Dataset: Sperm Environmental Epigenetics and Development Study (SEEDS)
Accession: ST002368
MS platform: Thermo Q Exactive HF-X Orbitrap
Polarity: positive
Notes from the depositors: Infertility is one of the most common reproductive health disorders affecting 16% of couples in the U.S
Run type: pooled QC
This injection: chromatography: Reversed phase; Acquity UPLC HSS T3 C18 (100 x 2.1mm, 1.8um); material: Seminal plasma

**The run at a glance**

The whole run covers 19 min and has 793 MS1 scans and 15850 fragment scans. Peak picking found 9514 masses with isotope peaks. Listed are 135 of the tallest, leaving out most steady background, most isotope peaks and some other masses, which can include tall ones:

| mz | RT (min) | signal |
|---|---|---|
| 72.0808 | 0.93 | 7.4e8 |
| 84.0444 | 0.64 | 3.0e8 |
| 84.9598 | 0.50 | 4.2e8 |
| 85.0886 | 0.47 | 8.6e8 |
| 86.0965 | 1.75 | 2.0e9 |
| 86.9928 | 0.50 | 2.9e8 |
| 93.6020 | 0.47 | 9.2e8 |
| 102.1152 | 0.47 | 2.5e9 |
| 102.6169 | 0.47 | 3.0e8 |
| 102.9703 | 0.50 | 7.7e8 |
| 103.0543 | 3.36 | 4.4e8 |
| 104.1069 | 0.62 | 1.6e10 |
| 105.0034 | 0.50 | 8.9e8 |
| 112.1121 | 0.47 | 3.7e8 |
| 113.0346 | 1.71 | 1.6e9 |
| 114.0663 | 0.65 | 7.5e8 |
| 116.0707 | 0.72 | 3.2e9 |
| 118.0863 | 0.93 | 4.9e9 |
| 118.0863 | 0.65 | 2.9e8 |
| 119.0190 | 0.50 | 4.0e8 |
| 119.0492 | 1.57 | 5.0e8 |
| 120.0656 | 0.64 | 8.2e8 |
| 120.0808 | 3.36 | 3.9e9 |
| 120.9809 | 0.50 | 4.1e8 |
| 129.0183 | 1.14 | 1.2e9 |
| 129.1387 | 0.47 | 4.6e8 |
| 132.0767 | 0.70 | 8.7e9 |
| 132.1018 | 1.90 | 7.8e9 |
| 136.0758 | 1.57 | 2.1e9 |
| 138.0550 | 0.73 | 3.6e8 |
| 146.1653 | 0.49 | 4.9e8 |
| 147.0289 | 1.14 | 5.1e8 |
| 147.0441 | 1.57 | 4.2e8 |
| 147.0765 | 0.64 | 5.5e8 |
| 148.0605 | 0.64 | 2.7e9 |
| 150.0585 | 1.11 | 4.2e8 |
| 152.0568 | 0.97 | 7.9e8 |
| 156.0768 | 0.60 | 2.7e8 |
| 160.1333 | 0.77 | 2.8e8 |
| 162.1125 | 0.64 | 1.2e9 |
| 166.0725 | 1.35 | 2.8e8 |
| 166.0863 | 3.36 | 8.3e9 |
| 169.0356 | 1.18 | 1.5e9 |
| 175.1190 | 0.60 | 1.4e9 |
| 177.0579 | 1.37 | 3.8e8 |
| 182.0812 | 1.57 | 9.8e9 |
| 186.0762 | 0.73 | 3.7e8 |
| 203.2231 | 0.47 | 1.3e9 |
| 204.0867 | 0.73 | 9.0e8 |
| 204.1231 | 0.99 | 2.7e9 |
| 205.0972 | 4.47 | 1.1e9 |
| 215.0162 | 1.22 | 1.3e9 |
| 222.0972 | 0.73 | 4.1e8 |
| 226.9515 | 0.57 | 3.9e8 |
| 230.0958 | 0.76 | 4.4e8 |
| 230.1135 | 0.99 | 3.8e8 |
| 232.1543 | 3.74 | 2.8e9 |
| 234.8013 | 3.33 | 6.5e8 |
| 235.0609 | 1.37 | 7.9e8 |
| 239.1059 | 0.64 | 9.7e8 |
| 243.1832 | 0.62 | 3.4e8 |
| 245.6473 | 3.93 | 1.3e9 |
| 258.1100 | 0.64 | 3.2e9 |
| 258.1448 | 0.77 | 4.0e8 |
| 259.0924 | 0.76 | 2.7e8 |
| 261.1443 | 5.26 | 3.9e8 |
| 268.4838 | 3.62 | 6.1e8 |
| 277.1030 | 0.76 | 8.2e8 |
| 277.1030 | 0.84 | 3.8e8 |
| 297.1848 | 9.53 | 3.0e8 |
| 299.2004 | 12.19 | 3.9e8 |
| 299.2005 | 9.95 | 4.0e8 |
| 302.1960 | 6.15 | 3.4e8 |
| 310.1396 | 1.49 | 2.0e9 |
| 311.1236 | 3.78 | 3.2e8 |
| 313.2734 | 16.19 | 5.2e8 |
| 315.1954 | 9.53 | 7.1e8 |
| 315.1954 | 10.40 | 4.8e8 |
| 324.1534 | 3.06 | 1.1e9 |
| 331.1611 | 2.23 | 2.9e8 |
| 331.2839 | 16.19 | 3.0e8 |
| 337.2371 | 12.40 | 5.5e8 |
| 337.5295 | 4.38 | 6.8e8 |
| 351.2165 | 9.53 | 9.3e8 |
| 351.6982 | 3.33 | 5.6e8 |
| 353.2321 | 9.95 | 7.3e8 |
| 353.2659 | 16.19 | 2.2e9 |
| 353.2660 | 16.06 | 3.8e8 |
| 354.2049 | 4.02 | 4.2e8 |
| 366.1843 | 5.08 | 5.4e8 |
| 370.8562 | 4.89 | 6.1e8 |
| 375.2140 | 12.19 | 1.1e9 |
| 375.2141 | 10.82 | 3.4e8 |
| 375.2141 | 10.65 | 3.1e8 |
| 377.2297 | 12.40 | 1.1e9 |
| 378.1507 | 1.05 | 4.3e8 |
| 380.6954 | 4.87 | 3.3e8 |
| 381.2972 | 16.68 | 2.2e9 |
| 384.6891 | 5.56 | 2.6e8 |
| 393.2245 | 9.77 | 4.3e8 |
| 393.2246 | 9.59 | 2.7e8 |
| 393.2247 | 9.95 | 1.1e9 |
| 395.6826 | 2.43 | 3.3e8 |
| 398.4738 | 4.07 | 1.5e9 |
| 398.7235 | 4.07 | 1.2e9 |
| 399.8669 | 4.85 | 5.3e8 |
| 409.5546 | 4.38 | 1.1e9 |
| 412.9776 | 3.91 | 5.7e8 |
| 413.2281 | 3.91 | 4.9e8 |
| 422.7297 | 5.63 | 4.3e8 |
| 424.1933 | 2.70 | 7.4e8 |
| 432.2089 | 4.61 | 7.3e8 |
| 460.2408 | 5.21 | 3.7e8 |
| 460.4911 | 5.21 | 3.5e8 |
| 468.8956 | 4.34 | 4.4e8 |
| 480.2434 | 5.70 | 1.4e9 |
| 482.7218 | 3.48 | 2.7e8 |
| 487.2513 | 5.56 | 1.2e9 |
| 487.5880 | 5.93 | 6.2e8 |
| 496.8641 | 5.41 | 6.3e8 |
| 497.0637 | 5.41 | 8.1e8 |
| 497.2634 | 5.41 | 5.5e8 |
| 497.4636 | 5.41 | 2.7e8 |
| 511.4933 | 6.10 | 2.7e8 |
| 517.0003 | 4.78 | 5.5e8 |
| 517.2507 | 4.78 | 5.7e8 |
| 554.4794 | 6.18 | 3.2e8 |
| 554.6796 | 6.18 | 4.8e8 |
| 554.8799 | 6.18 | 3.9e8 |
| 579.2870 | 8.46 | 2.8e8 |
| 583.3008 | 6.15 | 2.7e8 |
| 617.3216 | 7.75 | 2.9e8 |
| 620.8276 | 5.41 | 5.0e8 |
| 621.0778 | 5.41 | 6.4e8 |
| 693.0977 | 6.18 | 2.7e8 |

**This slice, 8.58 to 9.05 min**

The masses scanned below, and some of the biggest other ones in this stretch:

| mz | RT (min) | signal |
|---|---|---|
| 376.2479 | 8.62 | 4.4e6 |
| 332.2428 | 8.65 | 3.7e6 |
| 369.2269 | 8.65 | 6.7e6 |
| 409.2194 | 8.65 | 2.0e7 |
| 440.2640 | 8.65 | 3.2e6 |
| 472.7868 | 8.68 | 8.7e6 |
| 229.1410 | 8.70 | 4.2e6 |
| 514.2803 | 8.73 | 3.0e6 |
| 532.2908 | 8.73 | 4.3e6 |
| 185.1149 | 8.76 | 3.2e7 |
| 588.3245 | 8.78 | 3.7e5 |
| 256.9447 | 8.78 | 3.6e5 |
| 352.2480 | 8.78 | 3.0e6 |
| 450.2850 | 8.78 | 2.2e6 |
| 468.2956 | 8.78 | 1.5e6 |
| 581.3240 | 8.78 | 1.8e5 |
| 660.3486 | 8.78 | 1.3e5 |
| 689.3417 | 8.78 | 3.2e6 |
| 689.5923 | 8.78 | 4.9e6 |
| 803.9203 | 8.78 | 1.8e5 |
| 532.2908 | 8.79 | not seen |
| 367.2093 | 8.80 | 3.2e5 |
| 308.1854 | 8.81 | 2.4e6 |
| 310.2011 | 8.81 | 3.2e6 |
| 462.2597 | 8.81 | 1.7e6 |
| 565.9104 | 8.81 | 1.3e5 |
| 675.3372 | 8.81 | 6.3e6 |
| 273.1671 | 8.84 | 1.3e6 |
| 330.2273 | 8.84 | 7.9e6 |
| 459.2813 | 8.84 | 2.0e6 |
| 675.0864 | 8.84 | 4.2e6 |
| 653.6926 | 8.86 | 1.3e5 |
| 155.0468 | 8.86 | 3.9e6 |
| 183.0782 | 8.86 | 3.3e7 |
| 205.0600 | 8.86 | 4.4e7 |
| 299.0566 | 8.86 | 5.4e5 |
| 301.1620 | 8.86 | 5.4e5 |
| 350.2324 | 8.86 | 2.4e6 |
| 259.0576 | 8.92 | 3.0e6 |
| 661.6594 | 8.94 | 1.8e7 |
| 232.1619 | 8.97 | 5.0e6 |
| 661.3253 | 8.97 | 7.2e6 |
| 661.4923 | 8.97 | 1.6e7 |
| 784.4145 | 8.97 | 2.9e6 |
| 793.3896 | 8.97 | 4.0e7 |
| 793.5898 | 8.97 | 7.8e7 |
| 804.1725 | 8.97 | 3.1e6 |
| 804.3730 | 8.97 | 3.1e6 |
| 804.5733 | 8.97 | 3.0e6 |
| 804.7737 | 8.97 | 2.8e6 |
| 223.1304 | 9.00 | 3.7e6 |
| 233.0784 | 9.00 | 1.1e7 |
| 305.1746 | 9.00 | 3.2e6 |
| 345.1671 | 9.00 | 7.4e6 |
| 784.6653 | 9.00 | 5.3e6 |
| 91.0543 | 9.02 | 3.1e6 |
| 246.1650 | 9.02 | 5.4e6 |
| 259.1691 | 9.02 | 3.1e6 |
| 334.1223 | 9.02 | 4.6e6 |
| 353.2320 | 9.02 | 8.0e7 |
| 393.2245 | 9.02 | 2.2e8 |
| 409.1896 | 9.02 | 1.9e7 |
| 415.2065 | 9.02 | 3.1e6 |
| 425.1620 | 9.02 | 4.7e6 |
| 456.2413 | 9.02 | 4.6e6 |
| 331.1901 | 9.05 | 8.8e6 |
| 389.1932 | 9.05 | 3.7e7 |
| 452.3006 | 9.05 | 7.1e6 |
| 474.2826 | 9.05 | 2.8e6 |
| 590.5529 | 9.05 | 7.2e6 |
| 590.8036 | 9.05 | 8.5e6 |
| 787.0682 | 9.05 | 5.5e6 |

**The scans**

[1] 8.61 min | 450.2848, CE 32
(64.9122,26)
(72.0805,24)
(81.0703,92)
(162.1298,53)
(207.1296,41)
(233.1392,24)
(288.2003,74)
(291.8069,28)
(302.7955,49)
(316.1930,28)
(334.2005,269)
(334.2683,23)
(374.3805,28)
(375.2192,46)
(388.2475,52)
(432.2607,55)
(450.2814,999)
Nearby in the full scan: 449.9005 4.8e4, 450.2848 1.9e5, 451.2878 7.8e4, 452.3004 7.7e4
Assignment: Candidate ion formulas, none certain: C25H40NO6+ 0.56. Assuming C25H40NO6+: fragment formulas: 388.2475 C23H34NO4+, 334.2005 C19H28NO4+, 81.0703 C6H9+.

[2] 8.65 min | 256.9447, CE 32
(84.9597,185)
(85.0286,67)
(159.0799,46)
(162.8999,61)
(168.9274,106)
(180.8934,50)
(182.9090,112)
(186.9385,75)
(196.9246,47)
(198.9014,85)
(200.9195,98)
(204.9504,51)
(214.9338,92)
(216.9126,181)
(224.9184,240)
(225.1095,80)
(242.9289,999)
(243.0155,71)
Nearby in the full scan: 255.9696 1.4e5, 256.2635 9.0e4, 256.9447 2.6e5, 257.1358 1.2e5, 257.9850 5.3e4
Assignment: Reads as inorganic or metal-containing ion. Confidence 0.80.

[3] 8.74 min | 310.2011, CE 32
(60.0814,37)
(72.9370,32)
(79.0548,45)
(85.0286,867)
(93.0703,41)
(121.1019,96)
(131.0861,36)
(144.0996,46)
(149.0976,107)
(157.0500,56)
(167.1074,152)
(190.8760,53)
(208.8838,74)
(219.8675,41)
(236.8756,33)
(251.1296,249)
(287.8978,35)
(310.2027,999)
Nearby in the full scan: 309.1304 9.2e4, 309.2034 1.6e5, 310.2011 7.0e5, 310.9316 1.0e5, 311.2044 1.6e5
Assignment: Fragments: 167.1074 C10H15O2+, 121.1019 C9H13+, 85.0286 C4H5O2+. [M+H]+ of CAR 10:3, C17H27NO4 (rule-based lipid annotation). The chain is known only by its carbons and double bonds.

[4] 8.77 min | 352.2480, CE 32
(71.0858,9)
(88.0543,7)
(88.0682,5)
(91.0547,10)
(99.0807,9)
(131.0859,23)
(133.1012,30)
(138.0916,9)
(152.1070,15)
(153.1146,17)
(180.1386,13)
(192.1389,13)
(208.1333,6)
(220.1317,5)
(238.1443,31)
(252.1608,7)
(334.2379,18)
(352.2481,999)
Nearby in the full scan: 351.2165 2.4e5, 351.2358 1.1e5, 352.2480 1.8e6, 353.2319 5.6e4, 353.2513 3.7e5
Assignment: Assigned product ions: 238.1443 C13H20NO3+, 133.1012 C10H13+, 131.0859 C10H11+. Ion formula C20H34NO4+; adduct and structure open. Confidence 0.99.

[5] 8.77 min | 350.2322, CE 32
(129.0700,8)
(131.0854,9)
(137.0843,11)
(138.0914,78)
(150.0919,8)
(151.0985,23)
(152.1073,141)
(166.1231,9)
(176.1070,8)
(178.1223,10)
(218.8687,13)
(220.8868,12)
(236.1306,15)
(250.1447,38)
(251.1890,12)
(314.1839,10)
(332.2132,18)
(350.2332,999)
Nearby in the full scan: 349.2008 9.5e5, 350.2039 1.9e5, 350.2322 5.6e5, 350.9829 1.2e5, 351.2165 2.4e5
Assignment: Ion formula C20H32NO4+; adduct and structure open. Confidence 0.99.

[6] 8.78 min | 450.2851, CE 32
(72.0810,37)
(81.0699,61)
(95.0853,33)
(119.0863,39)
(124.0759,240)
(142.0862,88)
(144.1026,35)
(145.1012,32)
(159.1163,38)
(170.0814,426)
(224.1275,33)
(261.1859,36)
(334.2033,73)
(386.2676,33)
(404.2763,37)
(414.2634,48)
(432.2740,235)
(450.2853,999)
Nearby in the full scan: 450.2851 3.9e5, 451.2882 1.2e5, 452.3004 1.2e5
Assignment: Ion formula C25H40NO6+; adduct and structure open. Confidence 0.98.

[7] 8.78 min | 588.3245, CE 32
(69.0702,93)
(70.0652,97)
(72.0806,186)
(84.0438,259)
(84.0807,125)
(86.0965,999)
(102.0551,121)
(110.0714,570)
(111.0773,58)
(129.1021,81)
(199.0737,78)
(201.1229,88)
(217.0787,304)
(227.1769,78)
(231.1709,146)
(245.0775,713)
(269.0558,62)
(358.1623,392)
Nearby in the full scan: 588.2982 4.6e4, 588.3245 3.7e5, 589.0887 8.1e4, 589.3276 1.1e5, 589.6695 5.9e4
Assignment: Fragments: 245.0775 C9H13N2O6+, 110.0714 C5H8N3+, 86.0965 C5H12N+. Ion C26H46N5O10+, likely [M+H]+ of C26H45N5O10; structure open. Confidence 0.98.

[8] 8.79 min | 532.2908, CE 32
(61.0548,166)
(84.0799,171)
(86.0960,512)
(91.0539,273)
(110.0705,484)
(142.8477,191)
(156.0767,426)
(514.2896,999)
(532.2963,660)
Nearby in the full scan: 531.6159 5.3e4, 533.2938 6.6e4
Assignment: By mass alone: 156.0767 C6H10N3O2+, 91.0539 C7H7+, 86.0960 C5H12N+. Possible markers: 91.0539 (benzyl or tropylium), 86.0960 (leucine or isoleucine immonium).

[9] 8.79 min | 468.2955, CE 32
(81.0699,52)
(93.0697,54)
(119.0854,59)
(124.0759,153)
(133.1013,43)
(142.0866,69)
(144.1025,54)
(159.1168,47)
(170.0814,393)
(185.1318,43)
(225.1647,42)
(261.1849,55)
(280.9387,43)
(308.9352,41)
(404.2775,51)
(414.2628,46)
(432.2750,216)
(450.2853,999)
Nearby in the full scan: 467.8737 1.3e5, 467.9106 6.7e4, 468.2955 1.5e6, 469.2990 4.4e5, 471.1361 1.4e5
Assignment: Ion formula C25H42NO7+; adduct and structure open. Confidence 0.97.

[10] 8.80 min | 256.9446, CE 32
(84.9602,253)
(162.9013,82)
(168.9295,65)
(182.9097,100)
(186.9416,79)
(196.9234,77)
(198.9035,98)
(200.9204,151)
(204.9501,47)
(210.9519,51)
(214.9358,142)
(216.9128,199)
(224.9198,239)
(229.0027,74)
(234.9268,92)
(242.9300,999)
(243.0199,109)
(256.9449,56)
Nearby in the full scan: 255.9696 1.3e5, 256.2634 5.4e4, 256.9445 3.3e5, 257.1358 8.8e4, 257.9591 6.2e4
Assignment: Reads as inorganic or metal-containing ion. Confidence 0.80.

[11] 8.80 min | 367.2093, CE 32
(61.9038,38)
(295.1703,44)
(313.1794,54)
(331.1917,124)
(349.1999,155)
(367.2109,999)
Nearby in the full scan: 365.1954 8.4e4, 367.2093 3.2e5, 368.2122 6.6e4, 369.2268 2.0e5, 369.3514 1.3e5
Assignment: Precursor loses H2O to 349.1999. Best ion formula, uncertain: C18H32NaO6+.

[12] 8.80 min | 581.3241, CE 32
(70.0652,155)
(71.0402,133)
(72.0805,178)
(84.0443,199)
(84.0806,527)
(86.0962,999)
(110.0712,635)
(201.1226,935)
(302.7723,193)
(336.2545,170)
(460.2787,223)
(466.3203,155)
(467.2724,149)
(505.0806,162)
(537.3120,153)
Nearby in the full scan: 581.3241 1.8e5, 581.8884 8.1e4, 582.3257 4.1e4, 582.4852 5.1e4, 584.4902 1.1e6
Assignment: By mass alone: 110.0712 C5H8N3+, 86.0962 C5H12N+, 84.0806 C5H10N+, 84.0443 C4H6NO+, 72.0805 C4H10N+. Possible markers: 110.0712 (histidine immonium), 86.0962 (leucine or isoleucine immonium), 84.0806 (lysine or pipecolate immonium).

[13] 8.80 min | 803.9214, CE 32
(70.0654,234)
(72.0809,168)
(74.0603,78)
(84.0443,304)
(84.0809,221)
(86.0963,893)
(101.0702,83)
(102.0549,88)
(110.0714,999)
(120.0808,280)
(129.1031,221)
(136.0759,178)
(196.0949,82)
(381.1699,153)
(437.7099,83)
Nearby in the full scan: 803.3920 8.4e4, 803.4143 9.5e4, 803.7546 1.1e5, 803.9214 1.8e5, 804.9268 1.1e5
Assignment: By mass alone: 120.0808 C8H10N+, 110.0714 C5H8N3+, 86.0963 C5H12N+, 84.0443 C4H6NO+, 70.0654 C4H8N+. Possible markers: 120.0808 (phenylalanine immonium), 110.0714 (histidine immonium), 86.0963 (leucine or isoleucine immonium). The spectrum may be mixed.

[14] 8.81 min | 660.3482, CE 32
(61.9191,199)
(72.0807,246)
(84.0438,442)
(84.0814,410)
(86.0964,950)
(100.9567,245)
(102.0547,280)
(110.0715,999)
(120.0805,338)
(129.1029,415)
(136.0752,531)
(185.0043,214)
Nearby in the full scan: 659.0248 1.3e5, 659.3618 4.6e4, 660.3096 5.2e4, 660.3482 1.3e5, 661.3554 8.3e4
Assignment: By mass alone: 120.0805 C8H10N+, 110.0715 C5H8N3+, 102.0547 C4H8NO2+, 86.0964 C5H12N+, 84.0814 C5H10N+. Possible markers: 120.0805 (phenylalanine immonium), 110.0715 (histidine immonium), 86.0964 (leucine or isoleucine immonium).

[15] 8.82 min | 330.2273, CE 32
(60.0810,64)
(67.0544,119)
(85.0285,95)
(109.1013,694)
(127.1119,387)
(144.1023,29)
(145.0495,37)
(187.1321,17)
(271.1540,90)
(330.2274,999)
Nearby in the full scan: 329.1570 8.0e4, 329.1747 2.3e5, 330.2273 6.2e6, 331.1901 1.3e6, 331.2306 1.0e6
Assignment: Assigned product ions: 127.1119 C8H15O+, 109.1013 C8H13+. Ion formula C17H32NO5+; adduct and structure open. Confidence 1.00.

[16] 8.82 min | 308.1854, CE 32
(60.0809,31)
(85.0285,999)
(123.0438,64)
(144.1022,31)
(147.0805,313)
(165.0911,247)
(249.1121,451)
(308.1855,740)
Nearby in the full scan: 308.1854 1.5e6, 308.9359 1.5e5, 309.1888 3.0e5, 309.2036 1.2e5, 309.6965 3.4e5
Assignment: Fragment formulas: 249.1121 C14H17O4+, 85.0285 C4H5O2+. Ion formula C17H26NO4+; adduct and structure open. Confidence 1.00.

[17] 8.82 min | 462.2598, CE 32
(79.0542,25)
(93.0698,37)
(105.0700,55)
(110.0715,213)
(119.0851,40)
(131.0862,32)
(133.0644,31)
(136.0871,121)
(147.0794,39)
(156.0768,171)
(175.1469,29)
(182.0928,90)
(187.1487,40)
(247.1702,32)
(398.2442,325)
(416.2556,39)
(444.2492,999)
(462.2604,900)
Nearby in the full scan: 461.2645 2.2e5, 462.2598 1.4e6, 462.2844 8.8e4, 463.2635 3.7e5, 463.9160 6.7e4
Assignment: Ion C24H36N3O6+, likely [M+H]+ of C24H35N3O6; structure open. Confidence 0.85.
Structure candidates for C24H35N3O6 [M+H]+, most likely first:
- CCCCCC(O)C=CC1C(O)CC(=O)C1CC=CCC(=O)NC(Cc1cnc[nH]1)C(=O)O (in silico), p=14%
- something else, p=86%

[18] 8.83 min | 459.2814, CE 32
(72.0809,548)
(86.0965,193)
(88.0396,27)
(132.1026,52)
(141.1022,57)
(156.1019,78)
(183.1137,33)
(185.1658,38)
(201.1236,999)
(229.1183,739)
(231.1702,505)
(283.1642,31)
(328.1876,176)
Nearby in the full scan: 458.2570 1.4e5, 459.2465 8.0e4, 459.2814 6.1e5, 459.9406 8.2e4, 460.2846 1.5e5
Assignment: Peaks explained: 229.1183 C10H17N2O4+, 201.1236 C9H17N2O3+. Ion C21H39N4O7+, likely [M+H]+ of C21H38N4O7; structure open. Confidence 0.91.

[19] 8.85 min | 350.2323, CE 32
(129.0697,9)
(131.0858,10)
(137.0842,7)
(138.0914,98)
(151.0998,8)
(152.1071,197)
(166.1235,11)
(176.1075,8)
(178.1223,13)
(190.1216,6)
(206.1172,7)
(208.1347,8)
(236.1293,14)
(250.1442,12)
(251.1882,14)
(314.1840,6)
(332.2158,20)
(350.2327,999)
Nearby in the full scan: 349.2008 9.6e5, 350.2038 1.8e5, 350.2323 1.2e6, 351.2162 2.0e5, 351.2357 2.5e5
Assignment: Ion formula C20H32NO4+; adduct and structure open. Confidence 0.99.

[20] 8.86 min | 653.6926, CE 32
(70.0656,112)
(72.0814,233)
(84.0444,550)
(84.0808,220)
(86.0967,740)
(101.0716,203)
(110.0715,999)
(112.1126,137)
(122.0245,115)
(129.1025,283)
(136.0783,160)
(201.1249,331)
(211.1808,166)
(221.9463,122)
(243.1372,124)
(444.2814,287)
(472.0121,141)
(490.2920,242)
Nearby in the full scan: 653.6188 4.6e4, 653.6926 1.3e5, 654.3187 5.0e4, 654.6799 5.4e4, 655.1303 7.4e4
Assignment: By mass alone: 129.1025 C6H13N2O+, 110.0715 C5H8N3+, 86.0967 C5H12N+, 84.0444 C4H6NO+, 72.0814 C4H10N+. Possible markers: 110.0715 (histidine immonium), 86.0967 (leucine or isoleucine immonium), 84.0444 (glutamate or glutamine fragment).

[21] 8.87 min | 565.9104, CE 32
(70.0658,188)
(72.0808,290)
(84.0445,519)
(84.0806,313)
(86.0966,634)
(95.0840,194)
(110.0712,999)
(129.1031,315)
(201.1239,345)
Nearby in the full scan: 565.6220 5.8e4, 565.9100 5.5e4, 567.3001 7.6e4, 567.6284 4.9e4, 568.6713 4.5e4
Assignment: By mass alone: 110.0712 C5H8N3+, 86.0966 C5H12N+, 84.0806 C5H10N+, 84.0445 C4H6NO+, 72.0808 C4H10N+. Possible markers: 110.0712 (histidine immonium), 86.0966 (leucine or isoleucine immonium), 84.0806 (lysine or pipecolate immonium). The spectrum may be mixed.

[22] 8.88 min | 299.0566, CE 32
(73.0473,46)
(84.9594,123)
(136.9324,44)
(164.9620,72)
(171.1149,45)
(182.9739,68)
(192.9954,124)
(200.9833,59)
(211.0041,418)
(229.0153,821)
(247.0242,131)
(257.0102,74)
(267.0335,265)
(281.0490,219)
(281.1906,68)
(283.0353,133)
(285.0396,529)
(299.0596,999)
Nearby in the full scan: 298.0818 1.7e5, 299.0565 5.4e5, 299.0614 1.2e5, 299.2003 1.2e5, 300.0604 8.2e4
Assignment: Unknown.

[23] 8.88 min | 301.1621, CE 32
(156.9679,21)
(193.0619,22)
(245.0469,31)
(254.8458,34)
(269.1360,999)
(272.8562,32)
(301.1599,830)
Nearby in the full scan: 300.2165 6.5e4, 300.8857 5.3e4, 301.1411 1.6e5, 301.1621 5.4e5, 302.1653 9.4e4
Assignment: Precursor loses CH4O to 269.1360. Candidate ion formulas, none certain: C19H25OS+ 0.44.

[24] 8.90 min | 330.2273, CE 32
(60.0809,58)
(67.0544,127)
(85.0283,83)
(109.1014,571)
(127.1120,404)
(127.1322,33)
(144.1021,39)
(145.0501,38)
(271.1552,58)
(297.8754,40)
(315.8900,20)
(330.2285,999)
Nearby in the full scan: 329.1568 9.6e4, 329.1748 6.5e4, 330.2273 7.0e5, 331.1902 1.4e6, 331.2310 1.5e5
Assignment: Peaks explained: 127.1120 C8H15O+, 109.1014 C8H13+, 85.0283 C4H5O2+, 67.0544 C5H7+. Ion C17H32NO5+, likely [M+H]+ of C17H31NO5; structure open. Confidence 0.90.

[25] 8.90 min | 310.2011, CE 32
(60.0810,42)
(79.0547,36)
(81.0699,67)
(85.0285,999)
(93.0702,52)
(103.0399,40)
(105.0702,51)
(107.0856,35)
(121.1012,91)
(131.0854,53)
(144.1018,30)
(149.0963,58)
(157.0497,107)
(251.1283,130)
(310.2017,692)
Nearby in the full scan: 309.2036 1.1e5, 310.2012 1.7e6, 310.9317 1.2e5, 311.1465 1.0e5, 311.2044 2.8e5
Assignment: Fragment formulas: 251.1283 C14H19O4+, 85.0285 C4H5O2+. Level 3: CAR 10:3 | C17H27NO4 | [M+H]+. Double-bond position and branching are not determined.

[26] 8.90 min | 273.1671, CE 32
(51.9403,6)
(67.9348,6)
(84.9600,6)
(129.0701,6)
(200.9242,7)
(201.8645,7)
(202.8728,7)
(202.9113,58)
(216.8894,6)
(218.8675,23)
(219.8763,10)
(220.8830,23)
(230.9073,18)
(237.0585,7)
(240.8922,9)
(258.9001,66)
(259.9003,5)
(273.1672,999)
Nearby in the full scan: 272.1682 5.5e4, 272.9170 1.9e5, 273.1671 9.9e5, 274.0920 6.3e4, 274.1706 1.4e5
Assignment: Reads as inorganic or metal-containing ion. Confidence 0.80.

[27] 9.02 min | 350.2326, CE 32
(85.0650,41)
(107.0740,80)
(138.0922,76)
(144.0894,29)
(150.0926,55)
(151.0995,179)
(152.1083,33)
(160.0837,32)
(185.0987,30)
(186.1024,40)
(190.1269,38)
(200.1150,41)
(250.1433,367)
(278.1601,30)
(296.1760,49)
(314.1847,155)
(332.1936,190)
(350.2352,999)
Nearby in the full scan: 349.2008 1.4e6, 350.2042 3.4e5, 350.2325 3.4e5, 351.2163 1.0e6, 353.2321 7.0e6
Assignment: By mass alone: 85.0650 C5H9O+. The spectrum may be mixed.

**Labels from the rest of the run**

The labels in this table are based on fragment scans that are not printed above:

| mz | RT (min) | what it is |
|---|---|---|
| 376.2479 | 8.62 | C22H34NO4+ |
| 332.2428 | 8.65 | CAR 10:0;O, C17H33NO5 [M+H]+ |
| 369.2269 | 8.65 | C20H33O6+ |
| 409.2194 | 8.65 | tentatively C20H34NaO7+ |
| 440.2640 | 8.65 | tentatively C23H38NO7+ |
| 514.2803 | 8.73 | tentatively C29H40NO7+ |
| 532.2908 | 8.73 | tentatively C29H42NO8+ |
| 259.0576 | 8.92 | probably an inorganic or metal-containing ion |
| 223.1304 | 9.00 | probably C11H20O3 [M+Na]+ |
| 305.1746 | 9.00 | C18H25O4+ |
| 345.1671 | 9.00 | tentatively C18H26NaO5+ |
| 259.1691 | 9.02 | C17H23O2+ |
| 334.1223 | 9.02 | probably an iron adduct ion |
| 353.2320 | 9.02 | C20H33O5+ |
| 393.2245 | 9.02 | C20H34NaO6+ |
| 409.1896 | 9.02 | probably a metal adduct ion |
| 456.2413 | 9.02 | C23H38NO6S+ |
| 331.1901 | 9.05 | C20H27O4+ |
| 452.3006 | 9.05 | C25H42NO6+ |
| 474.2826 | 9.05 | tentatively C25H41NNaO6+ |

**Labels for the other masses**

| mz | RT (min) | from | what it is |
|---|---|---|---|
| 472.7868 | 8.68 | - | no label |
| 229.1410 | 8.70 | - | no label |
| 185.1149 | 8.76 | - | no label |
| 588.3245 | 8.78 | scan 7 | probably C26H45N5O10 [M+H]+ |
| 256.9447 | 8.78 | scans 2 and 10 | probably an inorganic or metal-containing ion |
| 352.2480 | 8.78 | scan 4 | C20H34NO4+ |
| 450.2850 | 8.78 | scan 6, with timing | C25H40NO6+, probably an in-source fragment of the molecule that gives 468.2956 (C25H42NO7+) |
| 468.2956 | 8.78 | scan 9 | C25H42NO7+ |
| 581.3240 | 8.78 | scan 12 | no label |
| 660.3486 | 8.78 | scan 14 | no label |
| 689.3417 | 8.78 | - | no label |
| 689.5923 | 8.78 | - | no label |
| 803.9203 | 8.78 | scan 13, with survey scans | probably an isotope peak of 803.5878 |
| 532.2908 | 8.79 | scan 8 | no label |
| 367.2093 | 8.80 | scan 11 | tentatively C18H32NaO6+ |
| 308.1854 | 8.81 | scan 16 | C17H26NO4+ |
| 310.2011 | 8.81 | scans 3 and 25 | CAR 10:3, C17H27NO4 [M+H]+ |
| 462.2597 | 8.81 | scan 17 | probably C24H35N3O6 [M+H]+ |
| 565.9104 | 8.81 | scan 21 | no label |
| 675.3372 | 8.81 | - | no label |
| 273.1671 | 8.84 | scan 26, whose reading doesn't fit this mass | no label |
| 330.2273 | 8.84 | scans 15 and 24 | probably C17H31NO5 [M+H]+ |
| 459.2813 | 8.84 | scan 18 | probably C21H38N4O7 [M+H]+ |
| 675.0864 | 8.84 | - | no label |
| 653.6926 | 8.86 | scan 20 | no label |
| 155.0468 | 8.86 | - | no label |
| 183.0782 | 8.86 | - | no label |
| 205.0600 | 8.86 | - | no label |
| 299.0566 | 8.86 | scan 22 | no label |
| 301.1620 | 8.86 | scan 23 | no label |
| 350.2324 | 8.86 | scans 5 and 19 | C20H32NO4+ |
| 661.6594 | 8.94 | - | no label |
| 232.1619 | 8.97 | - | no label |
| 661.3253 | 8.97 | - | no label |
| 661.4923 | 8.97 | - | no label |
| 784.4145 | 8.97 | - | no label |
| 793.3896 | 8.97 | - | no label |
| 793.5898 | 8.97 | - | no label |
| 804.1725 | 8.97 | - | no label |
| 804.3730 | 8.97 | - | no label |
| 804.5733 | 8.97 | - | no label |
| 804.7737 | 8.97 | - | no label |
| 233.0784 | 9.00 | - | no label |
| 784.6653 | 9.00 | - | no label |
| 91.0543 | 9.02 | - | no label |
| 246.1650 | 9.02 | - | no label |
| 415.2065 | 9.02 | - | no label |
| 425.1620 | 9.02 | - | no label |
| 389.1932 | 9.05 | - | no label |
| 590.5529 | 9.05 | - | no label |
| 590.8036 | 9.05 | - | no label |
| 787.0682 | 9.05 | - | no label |